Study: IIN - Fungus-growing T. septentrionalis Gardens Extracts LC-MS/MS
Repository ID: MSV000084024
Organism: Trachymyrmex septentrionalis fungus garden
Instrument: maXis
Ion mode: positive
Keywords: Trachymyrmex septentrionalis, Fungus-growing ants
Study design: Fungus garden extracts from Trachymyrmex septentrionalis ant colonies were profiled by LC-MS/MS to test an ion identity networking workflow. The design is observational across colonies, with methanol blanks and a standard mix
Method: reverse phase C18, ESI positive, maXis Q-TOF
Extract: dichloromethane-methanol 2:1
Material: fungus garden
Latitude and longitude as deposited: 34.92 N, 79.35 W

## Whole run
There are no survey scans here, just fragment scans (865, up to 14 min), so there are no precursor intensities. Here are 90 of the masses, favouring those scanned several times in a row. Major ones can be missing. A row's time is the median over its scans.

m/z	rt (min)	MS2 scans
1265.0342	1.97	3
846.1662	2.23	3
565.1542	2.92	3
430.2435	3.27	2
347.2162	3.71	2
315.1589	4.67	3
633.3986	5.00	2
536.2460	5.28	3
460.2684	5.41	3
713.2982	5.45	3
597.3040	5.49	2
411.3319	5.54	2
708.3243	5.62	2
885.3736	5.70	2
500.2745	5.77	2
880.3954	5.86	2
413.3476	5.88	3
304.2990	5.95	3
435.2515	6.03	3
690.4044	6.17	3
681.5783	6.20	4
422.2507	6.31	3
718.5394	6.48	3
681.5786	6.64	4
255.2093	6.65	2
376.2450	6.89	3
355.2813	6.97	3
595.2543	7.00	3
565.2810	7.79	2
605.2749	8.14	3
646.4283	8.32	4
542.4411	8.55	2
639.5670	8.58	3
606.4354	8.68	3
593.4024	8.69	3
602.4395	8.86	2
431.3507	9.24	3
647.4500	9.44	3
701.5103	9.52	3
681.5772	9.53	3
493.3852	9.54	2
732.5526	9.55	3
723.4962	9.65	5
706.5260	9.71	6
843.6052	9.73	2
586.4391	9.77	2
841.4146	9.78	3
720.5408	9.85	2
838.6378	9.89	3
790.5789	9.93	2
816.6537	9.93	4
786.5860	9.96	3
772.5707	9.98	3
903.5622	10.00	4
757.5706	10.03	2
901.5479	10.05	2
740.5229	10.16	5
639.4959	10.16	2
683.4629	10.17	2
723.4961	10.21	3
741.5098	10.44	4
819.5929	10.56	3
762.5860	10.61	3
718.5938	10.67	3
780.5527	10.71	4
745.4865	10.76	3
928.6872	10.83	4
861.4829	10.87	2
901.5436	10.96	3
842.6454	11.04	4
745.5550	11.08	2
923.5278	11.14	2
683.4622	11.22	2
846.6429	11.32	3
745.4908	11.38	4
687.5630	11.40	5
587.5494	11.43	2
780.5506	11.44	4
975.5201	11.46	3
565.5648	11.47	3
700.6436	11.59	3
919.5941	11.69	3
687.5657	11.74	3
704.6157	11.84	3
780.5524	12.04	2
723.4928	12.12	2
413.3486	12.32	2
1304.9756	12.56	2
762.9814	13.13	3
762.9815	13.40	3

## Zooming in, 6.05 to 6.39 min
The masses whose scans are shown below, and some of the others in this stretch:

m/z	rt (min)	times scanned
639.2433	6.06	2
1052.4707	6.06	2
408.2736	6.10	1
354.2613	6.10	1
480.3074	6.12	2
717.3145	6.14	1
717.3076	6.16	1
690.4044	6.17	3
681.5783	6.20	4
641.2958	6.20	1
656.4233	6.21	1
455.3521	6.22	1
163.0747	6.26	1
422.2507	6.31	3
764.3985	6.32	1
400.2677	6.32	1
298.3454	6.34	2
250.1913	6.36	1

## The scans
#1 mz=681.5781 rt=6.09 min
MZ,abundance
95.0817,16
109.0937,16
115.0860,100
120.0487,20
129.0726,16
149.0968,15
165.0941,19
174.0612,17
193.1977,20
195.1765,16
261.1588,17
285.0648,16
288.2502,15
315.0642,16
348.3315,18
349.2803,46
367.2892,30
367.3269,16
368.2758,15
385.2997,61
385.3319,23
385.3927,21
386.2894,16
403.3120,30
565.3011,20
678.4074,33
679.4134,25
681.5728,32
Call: Ion formula probably C40H77N2O6+. This scan alone may not settle the call.

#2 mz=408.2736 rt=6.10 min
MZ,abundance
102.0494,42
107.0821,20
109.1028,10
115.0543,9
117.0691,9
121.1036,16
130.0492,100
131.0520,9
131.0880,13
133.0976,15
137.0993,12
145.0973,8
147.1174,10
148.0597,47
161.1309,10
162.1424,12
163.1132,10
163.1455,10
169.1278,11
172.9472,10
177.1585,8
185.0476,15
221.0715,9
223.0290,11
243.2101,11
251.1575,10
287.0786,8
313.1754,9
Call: Ion C23H38NO5+, likely [M+H]+ of C23H37NO5; structure open. (p = 0.89). Likely class: Carboxylic acids and derivatives.
Peaks:
  115.0543: C9H7+
  117.0691: C9H9+
  130.0492: C5H8NO3+
  147.1174: C11H15+
  148.0597: C5H10NO4+
  243.2101: C18H27+ (loss of C5H11NO5)

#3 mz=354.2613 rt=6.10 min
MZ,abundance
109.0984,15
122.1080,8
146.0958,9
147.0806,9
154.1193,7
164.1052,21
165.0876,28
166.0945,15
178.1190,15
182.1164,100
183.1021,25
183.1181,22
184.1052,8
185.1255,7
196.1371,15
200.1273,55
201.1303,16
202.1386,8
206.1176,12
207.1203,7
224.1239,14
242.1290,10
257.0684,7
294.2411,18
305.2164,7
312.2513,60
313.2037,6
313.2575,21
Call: Ion formula C20H36NO4+; adduct and structure open. (p = 1.00).
Peaks:
  146.0958: C10H12N+
  147.0806: C10H11O+
  182.1164: C10H16NO2+ (loss of C10H20O2)
  183.1021: C10H15O3+ (loss of C10H21NO)
  200.1273: C10H18NO3+ (loss of C10H18O)
  294.2411: C18H32NO2+ (loss of C2H4O2)
  312.2513: C18H34NO3+ (loss of C2H2O)

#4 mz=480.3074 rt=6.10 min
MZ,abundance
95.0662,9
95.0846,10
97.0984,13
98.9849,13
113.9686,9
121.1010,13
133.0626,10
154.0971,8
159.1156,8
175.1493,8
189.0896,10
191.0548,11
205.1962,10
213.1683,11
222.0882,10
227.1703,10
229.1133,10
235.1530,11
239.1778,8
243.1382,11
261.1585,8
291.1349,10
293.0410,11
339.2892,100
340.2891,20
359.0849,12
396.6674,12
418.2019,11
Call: [M+H]+ of LPE 18:1, C23H46NO7P (rule-based lipid annotation).
Peaks:
  95.0846: C7H11+
  98.9849: H4O4P+
  121.1010: C9H13+
  159.1156: C12H15+
  175.1493: C13H19+
  189.0896: C12H13O2+
  205.1962: C15H25+
  222.0882: C8H17NO4P+
  243.1382: C16H19O2+
  291.1349: C13H24O5P+ (loss of C10H23NO2)
  339.2892: C21H39O3+ (loss of C2H8NO4P)

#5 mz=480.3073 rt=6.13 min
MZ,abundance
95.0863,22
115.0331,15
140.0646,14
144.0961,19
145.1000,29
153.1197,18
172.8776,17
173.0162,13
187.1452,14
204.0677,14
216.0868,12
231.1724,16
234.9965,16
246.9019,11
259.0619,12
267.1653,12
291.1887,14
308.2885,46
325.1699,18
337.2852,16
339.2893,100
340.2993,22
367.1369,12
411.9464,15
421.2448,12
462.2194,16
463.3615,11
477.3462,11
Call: Level 3: LPE 18:1 | C23H46NO7P | [M+H]+. Double-bond position and branching are not determined.
Peaks:
  95.0863: C7H11+
  145.1000: C11H13+
  231.1724: C16H23O+
  337.2852: C18H42O3P+ (loss of C5H5NO4)
  339.2893: C21H39O3+ (loss of C2H8NO4P)

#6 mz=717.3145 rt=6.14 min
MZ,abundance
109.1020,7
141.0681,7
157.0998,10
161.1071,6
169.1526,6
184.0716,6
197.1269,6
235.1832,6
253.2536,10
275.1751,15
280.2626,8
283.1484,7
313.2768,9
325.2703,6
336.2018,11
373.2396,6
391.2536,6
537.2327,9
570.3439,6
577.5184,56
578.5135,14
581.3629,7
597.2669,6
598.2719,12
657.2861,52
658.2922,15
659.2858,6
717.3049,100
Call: By mass alone: 109.1020 C8H13+. Formula: undetermined. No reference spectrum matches.

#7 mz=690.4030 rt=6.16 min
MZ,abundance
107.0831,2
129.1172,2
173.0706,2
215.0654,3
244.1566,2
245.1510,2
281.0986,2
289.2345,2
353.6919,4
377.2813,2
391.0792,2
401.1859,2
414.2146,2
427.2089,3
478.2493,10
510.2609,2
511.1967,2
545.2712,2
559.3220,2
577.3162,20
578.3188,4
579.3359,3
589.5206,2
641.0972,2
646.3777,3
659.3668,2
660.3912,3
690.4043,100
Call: Ion formula probably C33H57N5NaO9+. (p = 0.64).
Candidates for C33H57N5O9 [M+Na]+, with the chance of each:
  Stephensiolide F, CCCCCCC=CCCCC(=O)NC1C(=O)NC(CO)C(=O)NC(CO)C(=O)NC(C(C)C)C(=O)NC(C(C)CC)C(=O)OC1C, p=19%
  something else, p=81%
Peaks:
  173.0706: C10H9N2O+
  244.1566: C13H18N5+
  289.2345: C15H30N4Na+
  401.1859: C16H30N2NaO8+
  414.2146: C20H32NO8+
  545.2712: C28H42NaO9+ (loss of C5H15N5)
  659.3668: C32H52N4NaO9+ (loss of CH5N)
  660.3912: C32H55N5NaO8+ (loss of CH2O)
  690.4043: C33H57N5NaO9+ precursor

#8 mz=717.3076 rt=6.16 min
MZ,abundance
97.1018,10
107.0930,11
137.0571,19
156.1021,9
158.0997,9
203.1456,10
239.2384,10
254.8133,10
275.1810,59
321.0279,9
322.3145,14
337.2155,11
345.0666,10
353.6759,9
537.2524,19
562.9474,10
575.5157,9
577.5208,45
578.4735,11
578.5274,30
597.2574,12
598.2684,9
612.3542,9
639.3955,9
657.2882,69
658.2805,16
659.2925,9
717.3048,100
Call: Mass differences fit C2H4O2 to 657.2882. By mass alone: 97.1018 C7H13+. Formula: undetermined. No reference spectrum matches.

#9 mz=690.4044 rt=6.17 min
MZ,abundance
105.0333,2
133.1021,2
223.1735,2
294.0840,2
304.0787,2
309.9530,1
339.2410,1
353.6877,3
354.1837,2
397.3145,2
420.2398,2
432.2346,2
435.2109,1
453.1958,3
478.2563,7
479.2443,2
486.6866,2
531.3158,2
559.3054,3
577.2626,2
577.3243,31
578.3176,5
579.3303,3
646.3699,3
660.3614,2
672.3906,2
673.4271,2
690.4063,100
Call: Ion formula probably C33H57N5NaO9+. (p = 0.74).
Candidates for C33H57N5O9 [M+Na]+, with the chance of each:
  Stephensiolide F, CCCCCCC=CCCCC(=O)NC1C(=O)NC(CO)C(=O)NC(CO)C(=O)NC(C(C)C)C(=O)NC(C(C)CC)C(=O)OC1C, p=15%
  something else, p=85%
Peaks:
  105.0333: C7H5O+
  133.1021: C10H13+
  478.2563: C24H36N3O7+
  479.2443: C21H36N4NaO7+
  646.3699: C32H53N3NaO9+ (loss of CH4N2)
  660.3614: C31H51N5NaO9+ (loss of C2H6)
  672.3906: C33H55N5NaO8+ (loss of H2O)
  690.4063: C33H57N5NaO9+ precursor

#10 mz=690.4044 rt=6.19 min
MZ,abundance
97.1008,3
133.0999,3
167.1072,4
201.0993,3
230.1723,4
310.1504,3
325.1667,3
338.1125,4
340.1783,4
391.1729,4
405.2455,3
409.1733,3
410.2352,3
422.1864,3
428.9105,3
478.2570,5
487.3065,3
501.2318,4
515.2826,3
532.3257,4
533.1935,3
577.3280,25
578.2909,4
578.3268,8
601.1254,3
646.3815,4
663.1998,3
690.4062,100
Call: Ion formula probably C33H57N5NaO9+. This scan alone may not settle the call. (p = 0.72).
Peaks:
  97.1008: C7H13+
  167.1072: C10H15O2+
  409.1733: C18H25N4O7+
  478.2570: C24H36N3O7+
  501.2318: C23H34N4NaO7+ (loss of C10H23NO2)
  515.2826: C25H40N4NaO6+ (loss of C8H17NO3)
  690.4062: C33H57N5NaO9+ precursor

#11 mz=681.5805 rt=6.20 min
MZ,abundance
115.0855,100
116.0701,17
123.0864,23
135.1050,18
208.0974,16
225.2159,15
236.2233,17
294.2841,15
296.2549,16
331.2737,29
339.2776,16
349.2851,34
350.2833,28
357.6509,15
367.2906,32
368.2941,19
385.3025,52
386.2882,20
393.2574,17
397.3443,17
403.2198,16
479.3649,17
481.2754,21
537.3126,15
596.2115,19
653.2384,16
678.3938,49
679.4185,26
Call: By mass alone: 116.0701 C5H10NO2+, 115.0855 C5H11N2O+. Formula: undetermined. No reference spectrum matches.

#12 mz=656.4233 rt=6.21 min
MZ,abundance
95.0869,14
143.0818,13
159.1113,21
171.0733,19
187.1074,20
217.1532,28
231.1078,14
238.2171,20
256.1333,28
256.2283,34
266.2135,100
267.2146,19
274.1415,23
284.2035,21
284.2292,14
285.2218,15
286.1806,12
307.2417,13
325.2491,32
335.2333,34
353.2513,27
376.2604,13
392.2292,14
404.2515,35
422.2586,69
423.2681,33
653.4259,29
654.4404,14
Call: Ion formula probably C32H58N5O9+. (p = 0.58).
Candidates for C32H57N5O9 [M+H]+, with the chance of each:
  Stephensiolide G, CCCCCCCCCCCC(=O)NC1C(=O)NC(CO)C(=O)NC(CO)C(=O)NC(C(C)C)C(=O)NC(C(C)C)C(=O)OC1C, p=29%
  something else, p=71%
Peaks:
  143.0818: C6H11N2O2+
  187.1074: C8H15N2O3+
  231.1078: C8H15N4O4+
  238.2171: C15H28NO+
  256.1333: C16H18NO2+
  256.2283: C15H30NO2+
  266.2135: C16H28NO2+
  285.2218: C20H29O+
  286.1806: C18H24NO2+
  307.2417: C23H31+
  325.2491: C18H33N2O3+
  335.2333: C19H31N2O3+
  353.2513: C17H37O7+
  376.2604: C21H34N3O3+
  422.2586: C17H36N5O7+
  423.2681: C19H39N2O8+

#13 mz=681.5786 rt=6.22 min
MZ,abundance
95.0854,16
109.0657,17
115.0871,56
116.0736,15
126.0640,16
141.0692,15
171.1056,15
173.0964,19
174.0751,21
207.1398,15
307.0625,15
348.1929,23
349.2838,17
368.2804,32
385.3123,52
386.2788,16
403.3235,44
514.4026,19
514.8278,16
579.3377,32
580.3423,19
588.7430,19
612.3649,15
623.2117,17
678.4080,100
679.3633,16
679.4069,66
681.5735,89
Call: By mass alone: 115.0871 C5H11N2O+, 109.0657 C7H9O+, 95.0854 C7H11+. Formula: undetermined. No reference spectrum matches.

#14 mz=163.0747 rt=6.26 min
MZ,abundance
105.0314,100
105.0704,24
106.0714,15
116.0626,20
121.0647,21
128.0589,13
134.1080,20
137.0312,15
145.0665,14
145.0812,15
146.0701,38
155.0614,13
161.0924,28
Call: Ion C10H11O2+, likely [M+H]+ of C10H10O2; structure open. Much of the strong signal is not assigned to this ion.

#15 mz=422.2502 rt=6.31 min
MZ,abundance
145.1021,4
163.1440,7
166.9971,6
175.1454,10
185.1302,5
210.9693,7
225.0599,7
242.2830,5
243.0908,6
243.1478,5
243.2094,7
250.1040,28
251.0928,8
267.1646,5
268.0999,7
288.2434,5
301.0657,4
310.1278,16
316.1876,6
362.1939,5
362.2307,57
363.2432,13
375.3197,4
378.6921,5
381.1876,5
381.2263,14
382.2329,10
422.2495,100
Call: Mass differences fit C2H4O2 to 362.2307. By mass alone: 145.1021 C11H13+. Formula: undetermined. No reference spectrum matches.

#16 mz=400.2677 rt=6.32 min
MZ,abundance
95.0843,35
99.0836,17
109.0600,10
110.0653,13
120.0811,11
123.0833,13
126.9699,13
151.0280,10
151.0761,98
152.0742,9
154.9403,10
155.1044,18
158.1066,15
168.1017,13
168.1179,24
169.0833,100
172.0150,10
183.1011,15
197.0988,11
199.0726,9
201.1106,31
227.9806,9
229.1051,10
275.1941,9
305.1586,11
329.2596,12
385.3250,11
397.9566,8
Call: Ion formula probably C21H38NO6+. Much of the strong signal is not assigned to this ion.

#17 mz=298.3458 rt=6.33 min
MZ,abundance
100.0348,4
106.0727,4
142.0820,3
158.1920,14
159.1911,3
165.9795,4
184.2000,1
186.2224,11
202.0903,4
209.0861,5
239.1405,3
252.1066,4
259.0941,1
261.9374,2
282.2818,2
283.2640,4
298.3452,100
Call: Ion formula probably C20H44N+.

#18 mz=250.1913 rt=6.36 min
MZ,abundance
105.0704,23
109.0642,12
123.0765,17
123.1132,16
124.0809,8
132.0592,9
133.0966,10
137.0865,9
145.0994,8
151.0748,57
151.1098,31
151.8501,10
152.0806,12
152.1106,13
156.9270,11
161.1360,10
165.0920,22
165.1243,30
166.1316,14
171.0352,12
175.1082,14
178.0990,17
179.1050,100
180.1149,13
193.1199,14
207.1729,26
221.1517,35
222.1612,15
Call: Mass differences fit C2H4 to 222.1612. By mass alone: 105.0704 C8H9+. Formula candidates: C14H24N3O+, score 0.26. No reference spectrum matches.

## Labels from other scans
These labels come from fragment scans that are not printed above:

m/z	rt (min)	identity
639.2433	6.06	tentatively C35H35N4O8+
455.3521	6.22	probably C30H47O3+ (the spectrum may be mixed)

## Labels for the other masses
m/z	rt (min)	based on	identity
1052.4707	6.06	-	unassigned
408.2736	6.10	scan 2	probably C23H37NO5 [M+H]+
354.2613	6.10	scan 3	C20H36NO4+
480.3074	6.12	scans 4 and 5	LPE 18:1, C23H46NO7P [M+H]+
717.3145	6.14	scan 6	unassigned
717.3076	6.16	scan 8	unassigned
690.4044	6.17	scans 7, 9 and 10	tentatively C33H57N5NaO9+
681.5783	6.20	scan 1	tentatively C40H77N2O6+
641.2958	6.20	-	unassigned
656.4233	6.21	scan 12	tentatively C32H58N5O9+
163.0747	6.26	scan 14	probably C10H10O2 [M+H]+ (the spectrum may be mixed)
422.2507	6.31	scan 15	unassigned
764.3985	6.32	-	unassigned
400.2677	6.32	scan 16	tentatively C21H38NO6+ (the spectrum may be mixed)
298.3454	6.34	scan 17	tentatively C20H44N+
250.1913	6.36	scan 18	unassigned